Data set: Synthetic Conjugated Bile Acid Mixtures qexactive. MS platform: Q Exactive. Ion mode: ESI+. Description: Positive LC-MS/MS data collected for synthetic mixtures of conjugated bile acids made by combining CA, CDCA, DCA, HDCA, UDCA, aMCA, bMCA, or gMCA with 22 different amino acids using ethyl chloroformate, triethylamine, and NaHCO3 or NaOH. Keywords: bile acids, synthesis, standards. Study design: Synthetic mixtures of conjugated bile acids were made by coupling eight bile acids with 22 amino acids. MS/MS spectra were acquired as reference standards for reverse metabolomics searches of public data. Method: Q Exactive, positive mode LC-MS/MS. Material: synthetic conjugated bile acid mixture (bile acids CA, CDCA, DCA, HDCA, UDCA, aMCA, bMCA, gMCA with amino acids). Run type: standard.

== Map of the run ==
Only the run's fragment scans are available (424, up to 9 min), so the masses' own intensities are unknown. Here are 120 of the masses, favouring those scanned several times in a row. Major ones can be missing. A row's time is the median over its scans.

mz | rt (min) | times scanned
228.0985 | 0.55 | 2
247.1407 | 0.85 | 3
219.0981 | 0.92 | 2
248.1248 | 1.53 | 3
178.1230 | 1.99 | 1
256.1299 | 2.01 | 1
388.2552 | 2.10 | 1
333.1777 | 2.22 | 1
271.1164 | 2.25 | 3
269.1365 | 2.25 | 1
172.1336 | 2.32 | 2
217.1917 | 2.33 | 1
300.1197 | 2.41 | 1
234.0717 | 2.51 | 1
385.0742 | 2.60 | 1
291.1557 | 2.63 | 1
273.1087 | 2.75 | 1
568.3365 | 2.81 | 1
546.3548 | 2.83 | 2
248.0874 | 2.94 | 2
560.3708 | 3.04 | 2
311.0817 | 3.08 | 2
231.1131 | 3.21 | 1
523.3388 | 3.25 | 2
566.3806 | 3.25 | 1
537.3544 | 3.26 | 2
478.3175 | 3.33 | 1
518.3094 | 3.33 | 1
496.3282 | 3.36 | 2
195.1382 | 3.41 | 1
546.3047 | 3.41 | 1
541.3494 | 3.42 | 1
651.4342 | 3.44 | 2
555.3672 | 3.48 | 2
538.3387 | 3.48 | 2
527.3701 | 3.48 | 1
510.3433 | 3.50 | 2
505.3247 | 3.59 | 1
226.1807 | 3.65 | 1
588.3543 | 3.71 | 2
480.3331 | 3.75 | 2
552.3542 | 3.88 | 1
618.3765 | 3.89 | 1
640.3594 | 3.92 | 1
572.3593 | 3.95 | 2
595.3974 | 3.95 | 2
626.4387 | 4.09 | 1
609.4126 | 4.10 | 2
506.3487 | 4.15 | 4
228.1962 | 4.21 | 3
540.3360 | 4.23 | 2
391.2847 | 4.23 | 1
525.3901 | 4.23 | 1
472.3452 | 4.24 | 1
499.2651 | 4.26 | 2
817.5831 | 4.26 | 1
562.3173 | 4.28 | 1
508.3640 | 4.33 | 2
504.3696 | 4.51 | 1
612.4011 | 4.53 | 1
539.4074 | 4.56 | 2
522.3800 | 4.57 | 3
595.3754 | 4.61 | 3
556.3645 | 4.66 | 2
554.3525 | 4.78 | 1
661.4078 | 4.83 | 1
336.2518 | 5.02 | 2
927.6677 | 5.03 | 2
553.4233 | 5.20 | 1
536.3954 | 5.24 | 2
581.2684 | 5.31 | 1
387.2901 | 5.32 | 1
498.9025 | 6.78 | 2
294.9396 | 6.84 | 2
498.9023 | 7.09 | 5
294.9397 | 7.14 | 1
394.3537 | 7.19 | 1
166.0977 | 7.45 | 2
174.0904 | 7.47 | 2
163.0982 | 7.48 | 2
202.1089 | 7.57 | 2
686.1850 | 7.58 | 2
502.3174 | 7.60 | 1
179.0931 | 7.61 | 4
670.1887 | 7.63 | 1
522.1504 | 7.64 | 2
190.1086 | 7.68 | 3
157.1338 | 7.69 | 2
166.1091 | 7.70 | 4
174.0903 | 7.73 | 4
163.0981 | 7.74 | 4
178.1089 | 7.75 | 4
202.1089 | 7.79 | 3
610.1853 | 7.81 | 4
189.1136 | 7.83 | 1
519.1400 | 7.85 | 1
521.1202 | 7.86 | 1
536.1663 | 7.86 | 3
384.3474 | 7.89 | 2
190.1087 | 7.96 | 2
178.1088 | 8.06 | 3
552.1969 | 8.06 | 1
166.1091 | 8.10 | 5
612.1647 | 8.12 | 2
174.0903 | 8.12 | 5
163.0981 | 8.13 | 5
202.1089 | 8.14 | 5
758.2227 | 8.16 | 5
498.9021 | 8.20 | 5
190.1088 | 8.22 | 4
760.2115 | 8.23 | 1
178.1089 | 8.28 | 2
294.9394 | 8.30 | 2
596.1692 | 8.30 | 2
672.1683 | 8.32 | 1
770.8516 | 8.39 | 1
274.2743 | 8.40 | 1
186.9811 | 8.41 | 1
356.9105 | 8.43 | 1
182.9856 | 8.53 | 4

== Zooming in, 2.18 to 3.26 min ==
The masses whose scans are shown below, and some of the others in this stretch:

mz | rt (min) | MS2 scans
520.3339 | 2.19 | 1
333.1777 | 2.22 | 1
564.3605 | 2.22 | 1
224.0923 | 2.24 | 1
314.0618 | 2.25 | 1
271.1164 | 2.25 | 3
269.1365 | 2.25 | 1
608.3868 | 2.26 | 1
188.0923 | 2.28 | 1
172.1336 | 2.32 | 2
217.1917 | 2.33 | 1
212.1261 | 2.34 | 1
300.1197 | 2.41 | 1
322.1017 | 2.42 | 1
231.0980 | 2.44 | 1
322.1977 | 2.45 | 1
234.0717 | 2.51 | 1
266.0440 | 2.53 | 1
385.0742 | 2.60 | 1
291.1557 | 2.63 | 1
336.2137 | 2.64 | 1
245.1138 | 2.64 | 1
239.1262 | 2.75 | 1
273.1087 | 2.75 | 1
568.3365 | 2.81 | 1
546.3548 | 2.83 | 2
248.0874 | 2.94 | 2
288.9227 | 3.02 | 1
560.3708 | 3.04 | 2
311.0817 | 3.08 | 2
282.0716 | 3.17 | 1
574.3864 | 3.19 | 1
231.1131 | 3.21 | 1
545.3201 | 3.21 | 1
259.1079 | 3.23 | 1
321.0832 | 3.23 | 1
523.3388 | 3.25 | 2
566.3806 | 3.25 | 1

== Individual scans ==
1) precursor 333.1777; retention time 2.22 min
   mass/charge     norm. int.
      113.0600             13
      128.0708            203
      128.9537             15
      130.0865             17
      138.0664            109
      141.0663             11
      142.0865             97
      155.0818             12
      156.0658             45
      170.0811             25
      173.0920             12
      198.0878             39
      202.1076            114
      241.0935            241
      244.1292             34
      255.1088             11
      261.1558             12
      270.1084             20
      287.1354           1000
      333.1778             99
Losses from the precursor: C2H6O to 287.1354. Ranked ion formulas (unconfirmed): C13H25N4O6+, score 0.63. The first would be C13H24N4O6 as [M+H]+. Under C13H25N4O6+: peaks explained: 287.1354 C11H19N4O5+, 202.1076 C9H16NO4+, 156.0658 C7H10NO3+, 142.0865 C7H12NO2+, 138.0664 C6H8N3O+, 128.0708 C6H10NO2+. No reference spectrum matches.

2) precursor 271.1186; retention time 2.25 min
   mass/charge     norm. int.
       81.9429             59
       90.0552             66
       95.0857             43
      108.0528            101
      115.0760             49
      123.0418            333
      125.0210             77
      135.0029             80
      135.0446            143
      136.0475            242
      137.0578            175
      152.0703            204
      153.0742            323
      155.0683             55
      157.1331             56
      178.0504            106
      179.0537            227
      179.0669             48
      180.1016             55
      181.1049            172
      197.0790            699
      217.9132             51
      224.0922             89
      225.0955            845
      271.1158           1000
Fragments with one fitting formula: 115.0760 C6H11O2+, 95.0857 C7H11+, 90.0552 C3H8NO2+. No formula scored well. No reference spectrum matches.

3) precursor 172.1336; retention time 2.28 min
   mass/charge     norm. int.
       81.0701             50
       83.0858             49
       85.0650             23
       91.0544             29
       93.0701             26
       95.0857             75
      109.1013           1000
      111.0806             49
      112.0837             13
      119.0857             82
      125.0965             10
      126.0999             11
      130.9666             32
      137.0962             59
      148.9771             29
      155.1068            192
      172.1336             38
The ion is C9H18NO2+. Estimated probability 1.00.
Annotated peaks: m/z 81.0701 C6H9+; m/z 83.0858 C6H11+; m/z 95.0857 C7H11+; m/z 109.1013 C8H13+; m/z 111.0806 C7H11O+; m/z 119.0857 C9H11+; m/z 137.0962 C9H13O+; m/z 155.1068 C9H15O2+; m/z 172.1336 precursor

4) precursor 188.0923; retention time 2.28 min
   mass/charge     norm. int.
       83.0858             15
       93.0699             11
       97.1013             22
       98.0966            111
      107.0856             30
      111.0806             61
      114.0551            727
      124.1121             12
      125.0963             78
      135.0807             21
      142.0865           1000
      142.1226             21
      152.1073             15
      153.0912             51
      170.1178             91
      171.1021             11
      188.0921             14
Likely formula C8H13NO4 ([M+H]+, ion C8H14NO4+). Estimated probability 0.98.
Annotated peaks: m/z 98.0966 C6H12N+; m/z 111.0806 C7H11O+; m/z 114.0551 C5H8NO2+; m/z 142.0865 C7H12NO2+; m/z 188.0921 precursor

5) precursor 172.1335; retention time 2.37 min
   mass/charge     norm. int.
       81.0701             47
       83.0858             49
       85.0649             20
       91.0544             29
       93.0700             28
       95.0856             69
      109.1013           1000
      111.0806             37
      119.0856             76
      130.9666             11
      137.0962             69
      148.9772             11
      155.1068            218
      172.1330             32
The ion is C9H18NO2+. Estimated probability 1.00.
Annotated peaks: m/z 81.0701 C6H9+; m/z 83.0858 C6H11+; m/z 95.0856 C7H11+; m/z 109.1013 C8H13+; m/z 119.0856 C9H11+; m/z 137.0962 C9H13O+; m/z 155.1068 C9H15O2+; m/z 172.1330 precursor

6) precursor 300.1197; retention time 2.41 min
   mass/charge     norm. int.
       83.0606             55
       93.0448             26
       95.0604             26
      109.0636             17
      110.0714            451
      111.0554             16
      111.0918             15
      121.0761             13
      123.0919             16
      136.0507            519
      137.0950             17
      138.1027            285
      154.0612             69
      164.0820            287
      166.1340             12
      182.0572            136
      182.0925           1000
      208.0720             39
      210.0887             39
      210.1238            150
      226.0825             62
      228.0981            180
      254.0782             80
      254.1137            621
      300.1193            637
Likely formula C12H17N3O6 ([M+H]+, ion C12H18N3O6+). Estimated probability 0.95. Class: Carboxylic acids and derivatives.
Annotated peaks: m/z 83.0606 C4H7N2+; m/z 110.0714 C5H8N3+; m/z 136.0507 C6H6N3O+; m/z 138.1027 C7H12N3+; m/z 154.0612 C6H8N3O2+; m/z 164.0820 C8H10N3O+; m/z 182.0572 C7H8N3O3+; m/z 182.0925 C8H12N3O2+; m/z 210.1238 C10H16N3O2+; m/z 226.0825 C9H12N3O4+; m/z 228.0981 C9H14N3O4+; m/z 254.0782 C10H12N3O5+; m/z 254.1137 C11H16N3O4+; m/z 300.1193 precursor

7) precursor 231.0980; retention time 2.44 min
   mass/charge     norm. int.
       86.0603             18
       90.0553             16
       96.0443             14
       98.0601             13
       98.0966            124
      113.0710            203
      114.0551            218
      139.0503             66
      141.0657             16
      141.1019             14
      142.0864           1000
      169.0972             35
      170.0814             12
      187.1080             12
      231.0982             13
The ion is C9H15N2O5+. Estimated probability 0.98. Class: Carboxylic acids and derivatives.
Annotated peaks: m/z 98.0966 C6H12N+; m/z 113.0710 C5H9N2O+; m/z 114.0551 C5H8NO2+; m/z 139.0503 C6H7N2O2+; m/z 142.0864 C7H12NO2+; m/z 231.0982 precursor

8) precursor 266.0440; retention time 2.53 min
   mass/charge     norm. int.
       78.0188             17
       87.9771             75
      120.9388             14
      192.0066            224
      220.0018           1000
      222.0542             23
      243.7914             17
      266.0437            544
Losses from the precursor: C2H6O to 220.0018. No formula scored well. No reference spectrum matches.

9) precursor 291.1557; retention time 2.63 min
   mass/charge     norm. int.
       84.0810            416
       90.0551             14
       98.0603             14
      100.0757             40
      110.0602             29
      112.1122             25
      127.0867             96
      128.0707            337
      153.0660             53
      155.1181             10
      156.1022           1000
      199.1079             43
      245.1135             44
The ion is C12H23N2O6+. Estimated probability 0.99. Class: Carboxylic acids and derivatives.
Annotated peaks: m/z 84.0810 C5H10N+; m/z 127.0867 C6H11N2O+; m/z 128.0707 C6H10NO2+; m/z 153.0660 C7H9N2O2+; m/z 156.1022 C8H14NO2+; m/z 199.1079 C9H15N2O3+; m/z 245.1135 C10H17N2O5+

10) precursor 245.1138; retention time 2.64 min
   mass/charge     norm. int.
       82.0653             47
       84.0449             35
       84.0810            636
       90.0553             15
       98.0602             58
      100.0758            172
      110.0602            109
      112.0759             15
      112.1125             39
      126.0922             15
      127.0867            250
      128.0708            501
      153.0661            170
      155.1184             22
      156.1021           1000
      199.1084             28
The ion is C10H17N2O5+. Estimated probability 0.99. Class: Carboxylic acids and derivatives.
Annotated peaks: m/z 82.0653 C5H8N+; m/z 84.0810 C5H10N+; m/z 98.0602 C5H8NO+; m/z 100.0758 C5H10NO+; m/z 110.0602 C6H8NO+; m/z 127.0867 C6H11N2O+; m/z 128.0708 C6H10NO2+; m/z 153.0661 C7H9N2O2+; m/z 156.1021 C8H14NO2+

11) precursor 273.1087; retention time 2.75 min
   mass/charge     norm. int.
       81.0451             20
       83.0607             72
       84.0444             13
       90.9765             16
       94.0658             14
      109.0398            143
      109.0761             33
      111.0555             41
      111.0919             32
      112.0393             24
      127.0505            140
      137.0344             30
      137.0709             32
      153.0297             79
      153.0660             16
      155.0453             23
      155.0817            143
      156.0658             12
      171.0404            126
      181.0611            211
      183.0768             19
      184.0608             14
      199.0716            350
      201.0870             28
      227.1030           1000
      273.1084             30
Likely formula C11H16N2O6 ([M+H]+, ion C11H17N2O6+). Estimated probability 0.93. Class: Carboxylic acids and derivatives.
Annotated peaks: m/z 83.0607 C4H7N2+; m/z 109.0398 C5H5N2O+; m/z 111.0555 C5H7N2O+; m/z 127.0505 C5H7N2O2+; m/z 153.0297 C6H5N2O3+; m/z 155.0817 C7H11N2O2+; m/z 171.0404 C6H7N2O4+; m/z 181.0611 C8H9N2O3+; m/z 199.0716 C8H11N2O4+; m/z 227.1030 C10H15N2O4+; m/z 273.1084 precursor

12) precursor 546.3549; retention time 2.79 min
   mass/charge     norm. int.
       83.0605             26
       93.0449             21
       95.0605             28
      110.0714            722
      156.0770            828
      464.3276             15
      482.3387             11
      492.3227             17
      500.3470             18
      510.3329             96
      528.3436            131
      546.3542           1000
Likely formula C30H47N3O6 ([M+H]+, ion C30H48N3O6+). Estimated probability 1.00. Class: Steroids and steroid derivatives.
Annotated peaks: m/z 110.0714 C5H8N3+; m/z 156.0770 C6H10N3O2+; m/z 510.3329 C30H44N3O4+; m/z 528.3436 C30H46N3O5+; m/z 546.3542 precursor
Chance of each structure for C30H47N3O6 [M+H]+: His-CA, CC(CCC(=O)NC(Cc1cnc[nH]1)C(=O)O)C1CCC2C3C(O)CC4CC(O)CCC4(C)C3CC(O)C12C, p=0.14; His-bMCA, CC(CCC(=O)NC(Cc1cnc[nH]1)C(=O)O)C1CCC2C3C(O)C(O)C4CC(O)CCC4(C)C3CCC12C (in silico), p=0.08; something else, p=0.78

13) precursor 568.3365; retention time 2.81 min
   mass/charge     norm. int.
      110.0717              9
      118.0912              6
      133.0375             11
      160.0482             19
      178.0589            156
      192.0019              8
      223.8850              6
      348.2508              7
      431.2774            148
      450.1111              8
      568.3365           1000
Comes out with scan 12, and together they fit one molecule, C30H47N3O6, as [M+H]+ there and [M+Na]+ here. [M+Na]+ of C30H47N3O6; probably His-CA, CC(CCC(=O)NC(Cc1cnc[nH]1)C(=O)O)C1CCC2C3C(O)CC4CC(O)CCC4(C)C3CC(O)C12C or a near isomer. Estimated probability 0.74. Class: Steroids and steroid derivatives.
Annotated peaks: m/z 110.0717 C5H8N3+; m/z 133.0375 C5H6N2NaO+; m/z 160.0482 C6H7N3NaO+; m/z 178.0589 C6H9N3NaO2+; m/z 192.0019 C5H3N3NaO4+; m/z 431.2774 C24H40NaO5+; m/z 568.3365 precursor
Chance of each structure for C30H47N3O6 [M+Na]+: His-CA, CC(CCC(=O)NC(Cc1cnc[nH]1)C(=O)O)C1CCC2C3C(O)CC4CC(O)CCC4(C)C3CC(O)C12C, p=0.09; CC(CCC(=O)NC(Cc1c[nH]cn1)C(=O)O)C1C(O)CC2C3C(O)CC4CC(O)CCC4(C)C3CCC21C (in silico), p=0.03; something else, p=0.88

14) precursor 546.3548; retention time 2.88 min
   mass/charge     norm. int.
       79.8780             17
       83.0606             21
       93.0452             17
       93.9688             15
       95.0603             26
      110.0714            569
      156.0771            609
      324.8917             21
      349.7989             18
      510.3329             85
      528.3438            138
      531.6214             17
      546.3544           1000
Appears at about the same time as scan 13, and the two masses fit one molecule, C30H47N3O6, as [M+Na]+ there and [M+H]+ here. The ion is then C30H48N3O6+.
Annotated peaks: m/z 95.0603 C5H7N2+; m/z 110.0714 C5H8N3+; m/z 156.0771 C6H10N3O2+; m/z 510.3329 C30H44N3O4+; m/z 528.3438 C30H46N3O5+; m/z 546.3544 precursor
Chance of each structure for C30H47N3O6 [M+H]+: His-CA, CC(CCC(=O)NC(Cc1cnc[nH]1)C(=O)O)C1CCC2C3C(O)CC4CC(O)CCC4(C)C3CC(O)C12C, p=0.14; His-bMCA, CC(CCC(=O)NC(Cc1cnc[nH]1)C(=O)O)C1CCC2C3C(O)C(O)C4CC(O)CCC4(C)C3CCC12C (in silico), p=0.08; something else, p=0.78

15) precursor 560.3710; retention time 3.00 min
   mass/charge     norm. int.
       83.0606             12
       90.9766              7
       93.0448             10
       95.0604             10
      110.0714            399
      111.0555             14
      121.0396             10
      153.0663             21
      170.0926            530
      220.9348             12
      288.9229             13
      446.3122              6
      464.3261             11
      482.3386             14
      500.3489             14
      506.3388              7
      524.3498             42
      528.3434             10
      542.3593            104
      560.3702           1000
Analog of His-bMCA (CC(CCC(=O)NC(Cc1c[nH]cn1)C(=O)O)C1CCC2C3C(O)C(O)C4CC(O)CCC4(C)C3CCC12C); mass difference +14.0157, +CH2. So [M+H]+ of C31H49N3O6. Suggests one more CH2 (methylated form or homolog).
Annotated peaks: m/z 83.0606 C4H7N2+; m/z 93.0448 C5H5N2+; m/z 95.0604 C5H7N2+; m/z 110.0714 C5H8N3+; m/z 170.0926 C7H12N3O2+; m/z 464.3261 C29H42N3O2+; m/z 482.3386 C29H44N3O3+; m/z 500.3489 C29H46N3O4+; m/z 506.3388 C31H44N3O3+; m/z 524.3498 C31H46N3O4+; m/z 528.3434 C30H46N3O5+; m/z 542.3593 C31H48N3O5+; m/z 560.3702 precursor

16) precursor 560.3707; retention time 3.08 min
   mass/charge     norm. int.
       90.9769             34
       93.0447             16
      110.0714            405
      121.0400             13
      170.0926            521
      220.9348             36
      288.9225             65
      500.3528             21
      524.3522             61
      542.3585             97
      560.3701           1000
Likely formula C31H49N3O6 ([M+H]+, ion C31H50N3O6+). Estimated probability 0.99. Class: Steroids and steroid derivatives.
Annotated peaks: m/z 110.0714 C5H8N3+; m/z 170.0926 C7H12N3O2+; m/z 542.3585 C31H48N3O5+; m/z 560.3701 precursor
Chance of each structure for C31H49N3O6 [M+H]+: COC(=O)C(Cc1cnc[nH]1)NC(=O)CCC(C)C1CCC2C3C(O)C(O)C4CC(O)CCC4(C)C3CCC12C (in silico), p=0.15; CC(CCC(=O)O)C1CCC2C3C(O)CC4CC(NC(Cc5cncn5C)C(=O)O)CCC4(C)C3CC(O)C12C, p=0.05; COC(=O)C(Cc1cnc[nH]1)NC(=O)CCC(C)C1CCC2C3C(O)CC4CC(O)CCC4(C)C3CC(O)C12C (in silico), p=0.04; something else, p=0.76

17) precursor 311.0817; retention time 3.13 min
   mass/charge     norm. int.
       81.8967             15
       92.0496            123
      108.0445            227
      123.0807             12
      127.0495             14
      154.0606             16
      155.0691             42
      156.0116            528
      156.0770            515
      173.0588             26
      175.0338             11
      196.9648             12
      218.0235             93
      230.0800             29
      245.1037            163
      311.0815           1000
Putatively Sulfadimethoxine (C12H14N4O4S, [M+H]+): COc1cc(NS(=O)(=O)c2ccc(N)cc2)nc(OC)n1. Belongs to Benzene and substituted derivatives.
Annotated peaks: m/z 92.0496 C6H6N+ (piece *c1ccc(N)cc1); m/z 108.0445 C6H6NO+; m/z 127.0495 C5H7N2O2+; m/z 154.0606 C6H8N3O2+ (piece *Nc1cc(OC)nc(OC)n1); m/z 156.0116 C6H6NO2S+ (piece *S(=O)(=O)c1ccc(N)cc1); m/z 156.0770 C6H10N3O2+ (piece *Nc1cc(OC)nc(OC)n1); m/z 218.0235 C6H8N3O4S+ (piece *S(=O)(=O)Nc1cc(OC)nc(OC)n1); m/z 245.1037 C12H13N4O2+; m/z 311.0815 precursor

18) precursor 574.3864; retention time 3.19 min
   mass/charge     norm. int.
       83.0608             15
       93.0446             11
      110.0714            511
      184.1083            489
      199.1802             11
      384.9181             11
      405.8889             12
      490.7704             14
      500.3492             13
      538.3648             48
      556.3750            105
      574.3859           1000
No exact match. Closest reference: His-bMCA, CC(CCC(=O)NC(Cc1c[nH]cn1)C(=O)O)C1CCC2C3C(O)C(O)C4CC(O)CCC4(C)C3CCC12C ([M+H]+ 546.3538), shifted by +28.0313 (+C2H4). Likely C32H51N3O6, observed as [M+H]+.
Annotated peaks: m/z 83.0608 C4H7N2+; m/z 93.0446 C5H5N2+; m/z 110.0714 C5H8N3+; m/z 184.1083 C8H14N3O2+; m/z 500.3492 C29H46N3O4+; m/z 538.3648 C32H48N3O4+; m/z 556.3750 C32H50N3O5+; m/z 574.3859 precursor

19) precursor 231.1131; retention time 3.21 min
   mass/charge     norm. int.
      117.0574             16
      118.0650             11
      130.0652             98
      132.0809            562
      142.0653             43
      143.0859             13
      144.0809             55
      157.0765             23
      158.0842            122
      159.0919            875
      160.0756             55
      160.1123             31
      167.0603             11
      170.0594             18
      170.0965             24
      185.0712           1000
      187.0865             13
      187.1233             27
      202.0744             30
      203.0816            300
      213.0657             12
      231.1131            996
The ion is C13H15N2O2+. Estimated probability 0.99.
Annotated peaks: m/z 130.0652 C9H8N+; m/z 132.0809 C9H10N+; m/z 142.0653 C10H8N+; m/z 144.0809 C10H10N+; m/z 158.0842 C10H10N2+•; m/z 159.0919 C10H11N2+; m/z 160.0756 C10H10NO+; m/z 185.0712 C11H9N2O+; m/z 203.0816 C11H11N2O2+; m/z 231.1131 precursor

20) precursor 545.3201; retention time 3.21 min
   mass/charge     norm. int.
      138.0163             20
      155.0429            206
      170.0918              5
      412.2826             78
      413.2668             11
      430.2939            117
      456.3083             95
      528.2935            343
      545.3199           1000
Likely formula C28H46N2O7 ([M+Na]+, ion C28H46N2NaO7+). Estimated probability 0.99. Class: Steroids and steroid derivatives.
Annotated peaks: m/z 138.0163 C4H5NNaO3+; m/z 155.0429 C4H8N2NaO3+; m/z 412.2826 C24H39NNaO3+; m/z 456.3083 C26H43NNaO4+; m/z 528.2935 C28H43NNaO7+; m/z 545.3199 precursor

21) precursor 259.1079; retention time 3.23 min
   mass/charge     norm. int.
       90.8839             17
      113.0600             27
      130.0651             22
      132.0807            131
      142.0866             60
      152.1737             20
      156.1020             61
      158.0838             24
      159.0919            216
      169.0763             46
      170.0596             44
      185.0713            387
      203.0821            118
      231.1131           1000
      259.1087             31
The ion is C14H15N2O3+. Estimated probability 0.94.
Annotated peaks: m/z 132.0807 C9H10N+; m/z 159.0919 C10H11N2+; m/z 169.0763 C11H9N2+; m/z 170.0596 C11H8NO+; m/z 185.0713 C11H9N2O+; m/z 203.0821 C11H11N2O2+; m/z 231.1131 C13H15N2O2+; m/z 259.1087 precursor

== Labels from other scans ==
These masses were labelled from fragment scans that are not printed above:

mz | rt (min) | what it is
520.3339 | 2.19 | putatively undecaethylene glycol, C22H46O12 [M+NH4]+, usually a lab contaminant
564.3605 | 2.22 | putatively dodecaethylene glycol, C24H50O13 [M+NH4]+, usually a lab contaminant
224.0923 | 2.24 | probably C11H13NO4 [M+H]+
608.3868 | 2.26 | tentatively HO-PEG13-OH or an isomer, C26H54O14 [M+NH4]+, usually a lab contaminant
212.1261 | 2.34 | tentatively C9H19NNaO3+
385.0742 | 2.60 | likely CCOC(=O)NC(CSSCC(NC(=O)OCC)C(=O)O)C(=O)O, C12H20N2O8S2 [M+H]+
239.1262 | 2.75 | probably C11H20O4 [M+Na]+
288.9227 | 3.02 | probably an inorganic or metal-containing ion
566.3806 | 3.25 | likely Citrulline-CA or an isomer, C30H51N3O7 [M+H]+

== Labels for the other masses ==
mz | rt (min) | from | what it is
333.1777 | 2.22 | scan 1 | no label
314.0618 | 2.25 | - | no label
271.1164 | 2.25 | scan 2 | no label
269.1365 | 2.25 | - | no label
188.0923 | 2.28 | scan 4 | probably C8H13NO4 [M+H]+
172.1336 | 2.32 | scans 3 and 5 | C9H18NO2+
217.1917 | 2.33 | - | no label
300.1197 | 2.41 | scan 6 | probably C12H17N3O6 [M+H]+
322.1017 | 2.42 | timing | probably [M+Na]+ of the molecule that gives 300.1197 (C12H17N3O6)
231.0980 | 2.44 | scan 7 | C9H15N2O5+
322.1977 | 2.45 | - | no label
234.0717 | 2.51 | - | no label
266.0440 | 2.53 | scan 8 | no label
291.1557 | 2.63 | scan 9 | C12H23N2O6+
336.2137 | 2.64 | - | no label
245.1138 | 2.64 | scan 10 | C10H17N2O5+
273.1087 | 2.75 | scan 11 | probably C11H16N2O6 [M+H]+
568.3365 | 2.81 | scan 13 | likely His-CA or an isomer, C30H47N3O6 [M+Na]+
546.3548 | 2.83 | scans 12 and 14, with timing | probably [M+H]+ of the molecule that gives 568.3365 (likely His-CA or an isomer)
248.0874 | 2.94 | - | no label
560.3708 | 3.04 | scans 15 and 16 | probably C31H49N3O6 [M+H]+
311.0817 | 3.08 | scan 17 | putatively Sulfadimethoxine, C12H14N4O4S [M+H]+, often an added standard
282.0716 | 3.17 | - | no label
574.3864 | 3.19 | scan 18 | probably C32H51N3O6 [M+H]+
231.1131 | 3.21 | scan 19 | C13H15N2O2+
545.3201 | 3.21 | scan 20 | probably C28H46N2O7 [M+Na]+
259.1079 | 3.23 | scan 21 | C14H15N2O3+
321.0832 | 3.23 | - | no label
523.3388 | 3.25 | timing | probably [M+H]+ of the molecule that gives 545.3201 (C28H46N2O7)

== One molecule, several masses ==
- At 2.41 min, 2 masses probably come from one molecule, C12H17N3O6: 300.1197 [M+H]+ and 322.1017 [M+Na]+.
- At 2.81 min, 2 masses probably come from one molecule, likely His-CA or an isomer (C30H47N3O6): 568.3365 [M+Na]+ and 546.3548 [M+H]+.
- At 3.21 min, 2 masses probably come from one molecule, C28H46N2O7: 545.3201 [M+Na]+ and 523.3388 [M+H]+.